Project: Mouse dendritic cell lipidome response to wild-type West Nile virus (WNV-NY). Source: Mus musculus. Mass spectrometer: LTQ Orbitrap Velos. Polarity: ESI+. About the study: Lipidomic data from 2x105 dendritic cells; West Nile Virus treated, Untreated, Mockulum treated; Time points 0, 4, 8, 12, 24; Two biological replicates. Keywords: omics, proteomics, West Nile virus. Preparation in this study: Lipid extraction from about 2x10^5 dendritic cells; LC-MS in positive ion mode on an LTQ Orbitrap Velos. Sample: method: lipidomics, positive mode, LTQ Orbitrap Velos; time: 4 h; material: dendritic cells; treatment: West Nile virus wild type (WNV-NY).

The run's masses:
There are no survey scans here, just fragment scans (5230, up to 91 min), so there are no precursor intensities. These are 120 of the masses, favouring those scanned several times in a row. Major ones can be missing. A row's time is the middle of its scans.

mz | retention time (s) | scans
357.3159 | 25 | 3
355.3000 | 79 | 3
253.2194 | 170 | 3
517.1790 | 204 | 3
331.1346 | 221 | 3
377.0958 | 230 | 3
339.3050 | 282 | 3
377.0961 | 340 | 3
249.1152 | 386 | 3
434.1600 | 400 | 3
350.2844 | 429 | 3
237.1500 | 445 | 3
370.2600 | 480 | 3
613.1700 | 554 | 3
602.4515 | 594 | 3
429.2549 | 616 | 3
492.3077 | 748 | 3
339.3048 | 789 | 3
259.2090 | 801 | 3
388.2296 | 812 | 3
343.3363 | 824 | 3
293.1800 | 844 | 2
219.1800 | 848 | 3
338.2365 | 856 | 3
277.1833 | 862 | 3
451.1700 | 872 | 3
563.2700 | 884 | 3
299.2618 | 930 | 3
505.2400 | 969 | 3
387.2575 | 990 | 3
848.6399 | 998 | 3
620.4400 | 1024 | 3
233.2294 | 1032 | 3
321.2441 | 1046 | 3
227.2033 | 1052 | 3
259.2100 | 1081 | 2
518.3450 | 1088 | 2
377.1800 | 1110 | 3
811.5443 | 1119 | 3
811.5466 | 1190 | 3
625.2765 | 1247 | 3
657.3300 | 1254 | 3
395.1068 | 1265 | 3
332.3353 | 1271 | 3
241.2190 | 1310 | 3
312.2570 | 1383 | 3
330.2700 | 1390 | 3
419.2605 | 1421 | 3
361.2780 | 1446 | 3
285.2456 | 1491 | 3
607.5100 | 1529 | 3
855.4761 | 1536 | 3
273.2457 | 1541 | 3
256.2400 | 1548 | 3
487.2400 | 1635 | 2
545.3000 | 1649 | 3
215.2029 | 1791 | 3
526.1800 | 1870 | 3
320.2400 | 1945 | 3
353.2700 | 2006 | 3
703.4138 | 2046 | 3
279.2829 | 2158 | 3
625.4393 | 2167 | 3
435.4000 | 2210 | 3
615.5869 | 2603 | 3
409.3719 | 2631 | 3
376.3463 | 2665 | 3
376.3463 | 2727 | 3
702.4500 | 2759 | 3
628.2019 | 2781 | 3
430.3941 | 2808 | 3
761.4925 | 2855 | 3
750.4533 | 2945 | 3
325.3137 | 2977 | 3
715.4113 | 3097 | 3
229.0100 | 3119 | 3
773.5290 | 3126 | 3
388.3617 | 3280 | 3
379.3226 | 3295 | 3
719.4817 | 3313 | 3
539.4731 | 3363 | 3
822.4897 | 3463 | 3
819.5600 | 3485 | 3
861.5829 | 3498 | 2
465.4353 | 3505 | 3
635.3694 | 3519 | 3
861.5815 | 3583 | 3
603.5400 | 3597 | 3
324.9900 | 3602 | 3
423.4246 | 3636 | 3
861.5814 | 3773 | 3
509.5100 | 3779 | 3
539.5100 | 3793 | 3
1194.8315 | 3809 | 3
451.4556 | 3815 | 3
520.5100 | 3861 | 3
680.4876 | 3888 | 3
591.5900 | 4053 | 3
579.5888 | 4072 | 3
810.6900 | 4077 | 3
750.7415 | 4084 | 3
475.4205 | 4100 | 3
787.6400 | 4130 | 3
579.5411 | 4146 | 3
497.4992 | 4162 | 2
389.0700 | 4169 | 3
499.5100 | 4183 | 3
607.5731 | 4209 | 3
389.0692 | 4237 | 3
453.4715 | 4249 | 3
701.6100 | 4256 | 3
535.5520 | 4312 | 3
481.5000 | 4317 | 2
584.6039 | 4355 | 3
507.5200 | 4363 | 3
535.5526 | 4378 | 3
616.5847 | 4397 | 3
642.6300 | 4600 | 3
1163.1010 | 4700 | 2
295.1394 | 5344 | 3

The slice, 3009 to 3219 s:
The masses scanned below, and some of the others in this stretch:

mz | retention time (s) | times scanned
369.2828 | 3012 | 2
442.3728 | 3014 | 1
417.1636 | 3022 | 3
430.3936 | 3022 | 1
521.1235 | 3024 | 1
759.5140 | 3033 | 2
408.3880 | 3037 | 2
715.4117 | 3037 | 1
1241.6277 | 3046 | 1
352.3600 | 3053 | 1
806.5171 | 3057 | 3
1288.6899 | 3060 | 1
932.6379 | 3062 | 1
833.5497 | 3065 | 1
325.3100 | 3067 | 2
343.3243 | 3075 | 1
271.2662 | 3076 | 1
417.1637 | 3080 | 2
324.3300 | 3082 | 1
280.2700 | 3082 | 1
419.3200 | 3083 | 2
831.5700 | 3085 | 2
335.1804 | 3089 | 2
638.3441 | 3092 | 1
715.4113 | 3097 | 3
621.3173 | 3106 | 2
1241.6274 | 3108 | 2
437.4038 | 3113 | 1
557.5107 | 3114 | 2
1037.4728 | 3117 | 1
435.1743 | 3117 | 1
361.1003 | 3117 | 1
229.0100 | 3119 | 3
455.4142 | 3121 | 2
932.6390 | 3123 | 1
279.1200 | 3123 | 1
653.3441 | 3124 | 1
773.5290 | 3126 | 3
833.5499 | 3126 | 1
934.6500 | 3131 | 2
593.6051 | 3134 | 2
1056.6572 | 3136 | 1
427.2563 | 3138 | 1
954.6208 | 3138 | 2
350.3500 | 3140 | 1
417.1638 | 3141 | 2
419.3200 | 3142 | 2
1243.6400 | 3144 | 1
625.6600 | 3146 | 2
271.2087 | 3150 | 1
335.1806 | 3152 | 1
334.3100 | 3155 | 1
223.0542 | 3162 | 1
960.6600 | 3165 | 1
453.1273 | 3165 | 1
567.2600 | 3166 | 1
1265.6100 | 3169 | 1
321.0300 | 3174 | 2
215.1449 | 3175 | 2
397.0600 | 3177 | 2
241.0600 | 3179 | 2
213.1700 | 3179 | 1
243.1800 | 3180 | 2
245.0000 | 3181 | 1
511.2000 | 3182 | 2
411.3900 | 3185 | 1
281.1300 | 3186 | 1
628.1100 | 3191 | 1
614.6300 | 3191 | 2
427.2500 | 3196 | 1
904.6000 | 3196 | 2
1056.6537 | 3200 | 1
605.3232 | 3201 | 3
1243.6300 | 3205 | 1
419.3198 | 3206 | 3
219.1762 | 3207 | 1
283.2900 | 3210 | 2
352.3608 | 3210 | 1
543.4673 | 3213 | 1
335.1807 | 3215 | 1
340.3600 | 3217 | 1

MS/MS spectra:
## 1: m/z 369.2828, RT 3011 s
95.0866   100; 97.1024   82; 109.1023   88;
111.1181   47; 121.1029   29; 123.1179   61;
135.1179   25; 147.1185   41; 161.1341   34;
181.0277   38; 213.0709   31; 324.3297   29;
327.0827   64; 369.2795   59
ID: By mass alone: 111.1181 C8H15+, 97.1024 C7H13+. Ranked ion formulas (unconfirmed): C25H37O2+ 0.22.

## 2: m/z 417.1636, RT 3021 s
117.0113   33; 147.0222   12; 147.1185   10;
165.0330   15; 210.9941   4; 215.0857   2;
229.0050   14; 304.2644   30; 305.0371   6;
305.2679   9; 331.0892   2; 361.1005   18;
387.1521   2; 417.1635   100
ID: [M+H]+ of C19H30O6P2; a weak lead is CC(C)(C)c1ccc(OP2OCC3(COP(O)OC3)CO2)c(C(C)(C)C)c1 or something close to it. Confidence 0.52.
Peak formulas, by exact mass:
- m/z 417.1635 C19H31O6P2+ precursor
- m/z 387.1521 C18H29O5P2+ (CH2O lost)
- m/z 361.1005 C15H23O6P2+ (C4H8 lost)
- m/z 331.0892 C14H21O5P2+ (C5H10O lost)
- m/z 305.0371 C11H15O6P2+
- m/z 147.1185 C11H15+
- m/z 147.0222 C5H8O3P+
Possible structures for C19H30O6P2 [M+H]+ (probability):
- CC(C)(C)c1ccc(OP2OCC3(COP(O)OC3)CO2)c(C(C)(C)C)c1 34%
- CC(C)(C)c1cccc(C(C)(C)C)c1OP1OCC2(COP(O)OC2)CO1 (in silico) 3%
- none of these 63%

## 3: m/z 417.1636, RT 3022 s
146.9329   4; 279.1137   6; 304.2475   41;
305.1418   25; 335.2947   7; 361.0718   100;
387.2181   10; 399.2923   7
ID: The ion is C19H31O6P2+. A better scan would help confirm this. Some main peaks are unassigned, so the spectrum may be mixed.

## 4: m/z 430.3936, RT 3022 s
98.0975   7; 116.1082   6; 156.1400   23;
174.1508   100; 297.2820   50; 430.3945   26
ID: Ion C25H52NO4+, likely [M+H]+ of C25H51NO4; structure open. Confidence 0.98.
Peak formulas, by exact mass:
- m/z 430.3945 C25H52NO4+ precursor
- m/z 297.2820 C19H37O2+
- m/z 174.1508 C9H20NO2+
- m/z 156.1400 C9H18NO+
- m/z 116.1082 C6H14NO+
- m/z 98.0975 C6H12N+
Possible structures for C25H51NO4 [M+H]+ (probability):
- CCCCCCCCCCCCCCCC(=O)OC(C)CN(CC(C)O)CC(C)O (in silico) 17%
- none of these 83%

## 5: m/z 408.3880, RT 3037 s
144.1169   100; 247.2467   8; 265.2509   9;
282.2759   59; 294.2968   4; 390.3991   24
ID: The ion is C26H50NO2+. A better scan would help confirm this. Confidence 0.90.
Peak formulas, by exact mass:
- m/z 247.2467 C18H31+

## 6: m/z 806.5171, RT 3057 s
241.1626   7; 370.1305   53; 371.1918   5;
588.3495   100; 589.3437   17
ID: Ion C48H69N3NaO6+, likely [M+Na]+ of C48H69N3O6; structure open. A better scan would help confirm this. Confidence 0.75.
Peak formulas, by exact mass:
- m/z 589.3437 C37H46N2NaO3+
- m/z 371.1918 C22H27O5+
- m/z 241.1626 C17H21O+

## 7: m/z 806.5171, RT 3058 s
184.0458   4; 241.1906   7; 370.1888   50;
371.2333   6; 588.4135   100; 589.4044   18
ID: Ion C48H69N3NaO6+, likely [M+Na]+ of C48H69N3O6; structure open. Confidence 0.74. Class: Benzene and substituted derivatives. A better scan would help confirm this.
Peak formulas, by exact mass:
- m/z 241.1906 C11H26N2NaO2+

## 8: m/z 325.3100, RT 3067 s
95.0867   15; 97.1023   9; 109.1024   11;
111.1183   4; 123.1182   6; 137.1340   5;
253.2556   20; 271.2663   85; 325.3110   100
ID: The ion is C21H41O2+. Confidence 0.94.
Peak formulas, by exact mass:
- m/z 325.3110 C21H41O2+ precursor
- m/z 271.2663 C17H35O2+ (C4H6 lost)
- m/z 253.2556 C17H33O+ (C4H8O lost)
- m/z 137.1340 C10H17+
- m/z 123.1182 C9H15+
- m/z 111.1183 C8H15+
- m/z 109.1024 C8H13+
- m/z 97.1023 C7H13+
- m/z 95.0867 C7H11+
Possible structures (probability):
- cyclobutyl heptadecanoate, CCCCCCCCCCCCCCCCC(=O)OC1CCC1 as [M+H]+ 18%
- CCCCCCCCCCCCCCCCC(=O)OC(C)C(C)O as [M+H-H2O]+ 3%
- none of these 79%

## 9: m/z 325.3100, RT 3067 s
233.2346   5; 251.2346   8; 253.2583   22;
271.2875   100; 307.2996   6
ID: The ion is C21H41O2+. A better scan would help confirm this. Some main peaks are unassigned, so the spectrum may be mixed.

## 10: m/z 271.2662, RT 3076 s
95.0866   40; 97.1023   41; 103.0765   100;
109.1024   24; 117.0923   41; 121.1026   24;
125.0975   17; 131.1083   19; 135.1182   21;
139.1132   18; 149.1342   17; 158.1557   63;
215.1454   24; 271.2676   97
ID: Ion C17H35O2+, likely [M+H]+ of C17H34O2; structure open. Confidence 0.98.
Peak formulas, by exact mass:
- m/z 271.2676 C17H35O2+ precursor
- m/z 149.1342 C11H17+
- m/z 139.1132 C9H15O+
- m/z 135.1182 C10H15+
- m/z 131.1083 C7H15O2+
- m/z 125.0975 C8H13O+
- m/z 121.1026 C9H13+
- m/z 117.0923 C6H13O2+
- m/z 109.1024 C8H13+
- m/z 103.0765 C5H11O2+
- m/z 97.1023 C7H13+
- m/z 95.0866 C7H11+

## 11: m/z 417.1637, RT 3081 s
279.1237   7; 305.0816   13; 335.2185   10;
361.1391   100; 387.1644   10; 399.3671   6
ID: Tentatively CC(C)(C)c1ccc(OP2OCC3(COP(O)OC3)CO2)c(C(C)(C)C)c1 (C19H30O6P2, [M+H]+). A better scan would help confirm this. Confidence 0.52.
Peak formulas, by exact mass:
- m/z 361.1391 C16H27O5P2+ (C3H4O lost)
Possible structures for C19H30O6P2 [M+H]+ (probability):
- CC(C)(C)c1ccc(OP2OCC3(COP(O)OC3)CO2)c(C(C)(C)C)c1 52%
- none of these 48%

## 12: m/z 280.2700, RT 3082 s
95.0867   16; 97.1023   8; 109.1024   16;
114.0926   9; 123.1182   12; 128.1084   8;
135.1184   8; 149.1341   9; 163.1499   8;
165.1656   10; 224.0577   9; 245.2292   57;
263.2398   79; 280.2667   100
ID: No confident match or formula.

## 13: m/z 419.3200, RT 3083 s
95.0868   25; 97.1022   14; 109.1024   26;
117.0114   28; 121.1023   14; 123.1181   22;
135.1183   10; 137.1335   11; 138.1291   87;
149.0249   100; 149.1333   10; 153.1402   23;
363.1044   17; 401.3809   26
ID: Ion C26H43O4+, likely [M+H]+ of C26H42O4; structure open. A better scan would help confirm this. Confidence 0.79.
Peak formulas, by exact mass:
- m/z 149.1333 C11H17+
- m/z 149.0249 C8H5O3+
- m/z 137.1335 C10H17+
- m/z 135.1183 C10H15+
- m/z 123.1181 C9H15+
- m/z 121.1023 C9H13+
- m/z 109.1024 C8H13+
- m/z 97.1022 C7H13+
- m/z 95.0868 C7H11+
Possible structures for C26H42O4 [M+H]+ (probability):
- Diisononyl phthalate, CC(C)CCCCCCOC(=O)c1ccccc1C(=O)OCCCCCCC(C)C 12%
- Octyl decyl phthalate, CCCCCCCCCCOC(=O)c1ccccc1C(=O)OCCCCCCCC 4%
- Dinonyl phthalate, CCCCCCCCCOC(=O)c1ccccc1C(=O)OCCCCCCCCC 4%
- bis(2-ethylheptyl) benzene-1,2-dicarboxylate, CCCCCC(CC)COC(=O)c1ccccc1C(=O)OCC(CC)CCCCC 3%
- none of these 77%

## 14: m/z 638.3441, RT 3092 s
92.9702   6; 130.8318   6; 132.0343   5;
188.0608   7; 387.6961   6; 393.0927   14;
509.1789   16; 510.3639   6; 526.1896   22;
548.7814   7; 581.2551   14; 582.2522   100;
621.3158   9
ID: Ion formula probably C33H54NO7P2+. Another ion of the same compound would help confirm this. Some main peaks are unassigned, so the spectrum may be mixed.

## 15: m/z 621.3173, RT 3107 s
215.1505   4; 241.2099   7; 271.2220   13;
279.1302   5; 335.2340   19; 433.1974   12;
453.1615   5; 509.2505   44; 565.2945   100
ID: Ion C33H51O7P2+, likely [M+H]+ of C33H50O7P2; structure open. Confidence 0.89. Class: Benzene and substituted derivatives. A better scan would help confirm this.
Peak formulas, by exact mass:
- m/z 565.2945 C30H47O6P2+ (C3H4O lost)
- m/z 453.1615 C22H31O6P2+
- m/z 433.1974 C20H35O6P2+
Possible structures for C33H50O7P2 [M+H]+ (probability):
- CC(C)(C)c1ccc(OP2OCC3(CO2)COP(=O)(Oc2ccc(C(C)(C)C)cc2C(C)(C)C)OC3)c(C(C)(C)C)c1 29%
- CC(C)(C)c1ccc(OP2(=O)OCC3(CO2)COP(=O)(c2ccc(C(C)(C)C)cc2C(C)(C)C)OC3)c(C(C)(C)C)c1 (in silico) 3%
- none of these 68%

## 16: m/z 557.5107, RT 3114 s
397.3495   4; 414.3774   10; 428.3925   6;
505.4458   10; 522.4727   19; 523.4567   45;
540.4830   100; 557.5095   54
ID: Ion C36H65N2O2+, likely [M+H]+ of C36H64N2O2; structure open. Confidence 0.91.
Peak formulas, by exact mass:
- m/z 557.5095 C36H65N2O2+ precursor
- m/z 540.4830 C36H62NO2+ (NH3 lost)
- m/z 522.4727 C36H60NO+ (H2O + NH3 lost)
- m/z 428.3925 C29H50NO+
- m/z 414.3774 C28H48NO+
- m/z 397.3495 C28H45O+

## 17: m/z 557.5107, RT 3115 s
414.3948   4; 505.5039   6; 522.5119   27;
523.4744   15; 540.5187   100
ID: The ion is C36H65N2O2+. A better scan would help confirm this. Some main peaks are unassigned, so the spectrum may be mixed.

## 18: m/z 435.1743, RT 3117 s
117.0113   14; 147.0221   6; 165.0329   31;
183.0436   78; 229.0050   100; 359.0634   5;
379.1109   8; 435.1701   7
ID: Ion C19H33O7P2+, likely [M+H]+ of C19H32O7P2; structure open. Confidence 0.81.
Peak formulas, by exact mass:
- m/z 435.1701 C19H33O7P2+ precursor
- m/z 379.1109 C15H25O7P2+ (C4H8 lost)
- m/z 165.0329 C5H10O4P+
- m/z 147.0221 C5H8O3P+
Possible structures for C19H32O7P2 [M+H]+ (probability):
- CC(C)(C)c1ccc(OP2OCC(CO)(COP(O)O)CO2)c(C(C)(C)C)c1 (in silico) 18%
- none of these 82%

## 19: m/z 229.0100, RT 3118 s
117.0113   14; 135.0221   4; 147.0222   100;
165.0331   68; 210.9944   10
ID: Ranked ion formulas (unconfirmed): C7H5N2O7+ 0.49.

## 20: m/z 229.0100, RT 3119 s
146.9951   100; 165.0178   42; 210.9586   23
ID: Ranked ion formulas (unconfirmed): C7H5N2O7+ 0.26.

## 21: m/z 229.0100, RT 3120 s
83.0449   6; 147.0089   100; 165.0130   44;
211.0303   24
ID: Ranked ion formulas (unconfirmed): C9H10O3PS+ 0.15.

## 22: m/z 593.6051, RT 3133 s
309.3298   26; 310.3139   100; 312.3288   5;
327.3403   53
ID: Likely CCCCCCCCCCCCCCCCCC(=O)NCCNC(=O)CCCCCCCCCCCCCCCCC or a close isomer (C38H76N2O2, [M+H]+). Confidence 0.73.
Peak formulas, by exact mass:
- m/z 327.3403 C20H43N2O+
- m/z 312.3288 C20H42NO+
- m/z 310.3139 C20H40NO+
- m/z 309.3298 C20H41N2+

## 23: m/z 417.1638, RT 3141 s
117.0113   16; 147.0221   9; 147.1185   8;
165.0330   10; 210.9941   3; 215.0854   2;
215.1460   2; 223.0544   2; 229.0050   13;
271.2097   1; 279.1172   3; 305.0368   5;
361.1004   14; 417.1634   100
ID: [M+H]+ of C19H30O6P2; a weak lead is CC(C)(C)c1ccc(OP2OCC3(COP(O)OC3)CO2)c(C(C)(C)C)c1 or something close to it. Confidence 0.51.
Peak formulas, by exact mass:
- m/z 417.1634 C19H31O6P2+ precursor
- m/z 361.1004 C15H23O6P2+ (C4H8 lost)
- m/z 305.0368 C11H15O6P2+
- m/z 215.1460 C15H19O+
- m/z 147.1185 C11H15+
- m/z 147.0221 C5H8O3P+
Possible structures for C19H30O6P2 [M+H]+ (probability):
- CC(C)(C)c1ccc(OP2OCC3(COP(O)OC3)CO2)c(C(C)(C)C)c1 35%
- none of these 65%

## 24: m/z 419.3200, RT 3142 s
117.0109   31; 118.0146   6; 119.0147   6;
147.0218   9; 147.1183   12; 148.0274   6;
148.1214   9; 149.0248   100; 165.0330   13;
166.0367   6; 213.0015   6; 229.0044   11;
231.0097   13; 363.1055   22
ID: Ion C26H43O4+, likely [M+H]+ of C26H42O4; structure open. Confidence 0.71. Class: Benzene and substituted derivatives. A better scan would help confirm this.
Peak formulas, by exact mass:
- m/z 149.0248 C8H5O3+
- m/z 147.1183 C11H15+

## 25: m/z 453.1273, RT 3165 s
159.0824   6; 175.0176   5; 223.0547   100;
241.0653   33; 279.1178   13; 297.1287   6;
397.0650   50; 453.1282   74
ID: Precursor loses C4H8 to 397.0650. Ranked ion formulas (unconfirmed): C18H21N4O10+ 0.15.

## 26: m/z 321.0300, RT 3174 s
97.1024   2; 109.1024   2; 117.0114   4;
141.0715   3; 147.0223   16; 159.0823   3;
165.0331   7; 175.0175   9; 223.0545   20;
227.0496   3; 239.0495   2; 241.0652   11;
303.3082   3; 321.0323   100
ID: Reads as metal adduct ion. Confidence 0.52.

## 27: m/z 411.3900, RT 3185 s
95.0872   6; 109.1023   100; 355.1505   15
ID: Ion formula probably C26H51O3+. A better scan would help confirm this. Confidence 0.56.
Peak formulas, by exact mass:
- m/z 109.1023 C8H13+
- m/z 95.0872 C7H11+

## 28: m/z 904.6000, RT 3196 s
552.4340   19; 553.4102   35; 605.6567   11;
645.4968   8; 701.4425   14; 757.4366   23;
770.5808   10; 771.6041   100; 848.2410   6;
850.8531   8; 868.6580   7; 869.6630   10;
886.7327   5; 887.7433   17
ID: Tentatively the lipid PI 38:4 (C47H83O13P, [M+NH4]+). Confidence 0.58.
Peak formulas, by exact mass:
- m/z 701.4425 C37H66O10P+
- m/z 552.4340 C32H58NO6+

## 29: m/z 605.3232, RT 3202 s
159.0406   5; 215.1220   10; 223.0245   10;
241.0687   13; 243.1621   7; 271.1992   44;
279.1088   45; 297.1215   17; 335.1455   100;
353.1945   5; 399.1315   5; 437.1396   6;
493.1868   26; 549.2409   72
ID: The ion is C33H51O6P2+. A better scan would help confirm this. Some main peaks are unassigned, so the spectrum may be mixed.

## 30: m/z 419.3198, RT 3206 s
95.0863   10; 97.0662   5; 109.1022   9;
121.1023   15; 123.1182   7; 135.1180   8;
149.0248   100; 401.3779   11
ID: Ion C26H43O4+, likely [M+H]+ of C26H42O4; structure open. Confidence 0.70. Class: Benzene and substituted derivatives.
Peak formulas, by exact mass:
- m/z 149.0248 C8H5O3+
- m/z 135.1180 C10H15+
- m/z 123.1182 C9H15+
- m/z 121.1023 C9H13+
- m/z 109.1022 C8H13+
- m/z 97.0662 C6H9O+
- m/z 95.0863 C7H11+

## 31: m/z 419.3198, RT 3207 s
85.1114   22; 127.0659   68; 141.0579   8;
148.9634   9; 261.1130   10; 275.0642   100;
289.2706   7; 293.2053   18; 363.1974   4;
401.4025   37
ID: Ion formula probably C26H43O4+. A better scan would help confirm this. Some main peaks are unassigned, so the spectrum may be mixed.

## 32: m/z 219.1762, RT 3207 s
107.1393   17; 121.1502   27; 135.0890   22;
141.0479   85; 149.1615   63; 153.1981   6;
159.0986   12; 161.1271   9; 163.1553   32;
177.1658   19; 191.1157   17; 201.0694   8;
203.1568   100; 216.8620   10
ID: Precursor loses C2H2O to 177.1658.

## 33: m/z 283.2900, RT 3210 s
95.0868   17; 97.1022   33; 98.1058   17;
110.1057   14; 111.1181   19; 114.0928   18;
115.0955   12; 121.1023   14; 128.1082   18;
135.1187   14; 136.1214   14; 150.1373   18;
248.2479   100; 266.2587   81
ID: Unknown.

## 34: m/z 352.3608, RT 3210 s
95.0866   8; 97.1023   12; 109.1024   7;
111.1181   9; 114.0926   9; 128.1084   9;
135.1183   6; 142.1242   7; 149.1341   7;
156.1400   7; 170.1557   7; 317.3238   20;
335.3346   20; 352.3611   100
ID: Ion C23H46NO+, likely [M+H]+ of C23H45NO; structure open. Confidence 0.97. Class: Fatty Acyls.
Peak formulas, by exact mass:
- m/z 352.3611 C23H46NO+ precursor
- m/z 335.3346 C23H43O+ (NH3 lost)
- m/z 317.3238 C23H41+ (H2O + NH3 lost)
- m/z 170.1557 C10H20NO+
- m/z 156.1400 C9H18NO+
- m/z 149.1341 C11H17+
- m/z 142.1242 C8H16NO+
- m/z 135.1183 C10H15+
- m/z 128.1084 C7H14NO+
- m/z 114.0926 C6H12NO+
- m/z 111.1181 C8H15+
- m/z 109.1024 C8H13+
- m/z 97.1023 C7H13+
- m/z 95.0866 C7H11+

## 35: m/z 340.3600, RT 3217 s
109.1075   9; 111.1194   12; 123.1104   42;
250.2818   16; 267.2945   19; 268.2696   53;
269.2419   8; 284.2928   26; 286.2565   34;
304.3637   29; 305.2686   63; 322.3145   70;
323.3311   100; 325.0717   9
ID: Ion formula probably C22H46NO+.

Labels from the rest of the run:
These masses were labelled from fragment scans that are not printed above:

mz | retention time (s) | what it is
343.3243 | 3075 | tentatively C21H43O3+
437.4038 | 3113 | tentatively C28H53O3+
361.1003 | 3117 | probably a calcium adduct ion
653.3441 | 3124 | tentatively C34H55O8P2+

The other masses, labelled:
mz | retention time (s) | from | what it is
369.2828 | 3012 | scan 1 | unassigned
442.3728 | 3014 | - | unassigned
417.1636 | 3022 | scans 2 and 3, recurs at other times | tentatively CC(C)(C)c1ccc(OP2OCC3(COP(O)OC3)CO2)c(C(C)(C)C)c1 or an isomer, C19H30O6P2 [M+H]+, usually a lab contaminant (perhaps background, or a peak's tail)
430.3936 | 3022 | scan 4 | probably C25H51NO4 [M+H]+
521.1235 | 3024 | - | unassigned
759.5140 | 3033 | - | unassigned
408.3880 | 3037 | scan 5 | probably C26H50NO2+
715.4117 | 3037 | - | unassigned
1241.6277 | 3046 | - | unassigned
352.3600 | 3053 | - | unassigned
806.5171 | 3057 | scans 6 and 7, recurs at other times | probably C48H69N3O6 [M+Na]+ (perhaps background, or a peak's tail)
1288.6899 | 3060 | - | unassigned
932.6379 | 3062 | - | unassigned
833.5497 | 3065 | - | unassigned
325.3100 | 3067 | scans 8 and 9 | C21H41O2+
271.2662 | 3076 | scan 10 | probably C17H34O2 [M+H]+
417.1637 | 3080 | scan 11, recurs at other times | tentatively CC(C)(C)c1ccc(OP2OCC3(COP(O)OC3)CO2)c(C(C)(C)C)c1, C19H30O6P2 [M+H]+, usually a lab contaminant (perhaps background, or a peak's tail)
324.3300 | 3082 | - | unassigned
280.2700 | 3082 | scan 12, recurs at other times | unassigned (perhaps background, or a peak's tail)
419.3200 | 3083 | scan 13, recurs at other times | probably C26H42O4 [M+H]+ (perhaps background, or a peak's tail)
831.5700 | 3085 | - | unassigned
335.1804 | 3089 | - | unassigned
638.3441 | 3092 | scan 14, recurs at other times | tentatively C33H54NO7P2+ (the spectrum may be mixed) (perhaps background, or a peak's tail)
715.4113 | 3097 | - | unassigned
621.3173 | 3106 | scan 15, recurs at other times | probably C33H50O7P2 [M+H]+ (perhaps background, or a peak's tail)
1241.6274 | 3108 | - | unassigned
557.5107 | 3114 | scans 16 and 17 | probably C36H64N2O2 [M+H]+
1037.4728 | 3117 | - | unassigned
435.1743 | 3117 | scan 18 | probably C19H32O7P2 [M+H]+
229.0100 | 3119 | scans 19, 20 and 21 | unassigned
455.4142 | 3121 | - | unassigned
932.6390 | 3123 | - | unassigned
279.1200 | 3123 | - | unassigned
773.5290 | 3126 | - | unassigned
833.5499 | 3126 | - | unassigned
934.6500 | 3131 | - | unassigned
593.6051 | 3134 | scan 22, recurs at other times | likely CCCCCCCCCCCCCCCCCC(=O)NCCNC(=O)CCCCCCCCCCCCCCCCC or an isomer, C38H76N2O2 [M+H]+, usually a lab contaminant (perhaps background, or a peak's tail)
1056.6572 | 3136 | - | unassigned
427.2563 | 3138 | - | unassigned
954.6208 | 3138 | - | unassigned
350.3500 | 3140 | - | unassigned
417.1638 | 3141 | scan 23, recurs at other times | tentatively CC(C)(C)c1ccc(OP2OCC3(COP(O)OC3)CO2)c(C(C)(C)C)c1 or an isomer, C19H30O6P2 [M+H]+, usually a lab contaminant (perhaps background, or a peak's tail)
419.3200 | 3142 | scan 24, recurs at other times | probably C26H42O4 [M+H]+ (perhaps background, or a peak's tail)
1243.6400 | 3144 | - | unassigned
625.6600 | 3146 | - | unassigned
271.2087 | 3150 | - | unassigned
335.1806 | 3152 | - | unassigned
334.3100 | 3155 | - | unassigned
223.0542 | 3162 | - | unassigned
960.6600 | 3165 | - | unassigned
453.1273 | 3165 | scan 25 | unassigned
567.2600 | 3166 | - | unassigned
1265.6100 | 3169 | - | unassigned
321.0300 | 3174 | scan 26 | probably a metal adduct ion
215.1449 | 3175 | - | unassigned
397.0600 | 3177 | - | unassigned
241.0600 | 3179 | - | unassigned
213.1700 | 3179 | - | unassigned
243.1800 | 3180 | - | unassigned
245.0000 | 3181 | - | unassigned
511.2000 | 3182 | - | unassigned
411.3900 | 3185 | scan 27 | tentatively C26H51O3+
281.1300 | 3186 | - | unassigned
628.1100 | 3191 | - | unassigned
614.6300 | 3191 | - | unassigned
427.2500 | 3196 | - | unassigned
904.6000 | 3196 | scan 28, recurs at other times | tentatively PI 38:4, C47H83O13P [M+NH4]+ (perhaps background, or a peak's tail)
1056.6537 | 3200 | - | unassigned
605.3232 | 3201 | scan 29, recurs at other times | probably C33H51O6P2+ (the spectrum may be mixed) (perhaps background, or a peak's tail)
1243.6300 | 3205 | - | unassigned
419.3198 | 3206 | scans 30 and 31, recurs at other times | probably C26H42O4 [M+H]+ (perhaps background, or a peak's tail)
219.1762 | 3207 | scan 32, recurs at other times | unassigned (perhaps background, or a peak's tail)
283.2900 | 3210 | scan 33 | unassigned
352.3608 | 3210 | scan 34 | probably C23H45NO [M+H]+
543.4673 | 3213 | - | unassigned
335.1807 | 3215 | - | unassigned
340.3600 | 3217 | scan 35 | tentatively C22H46NO+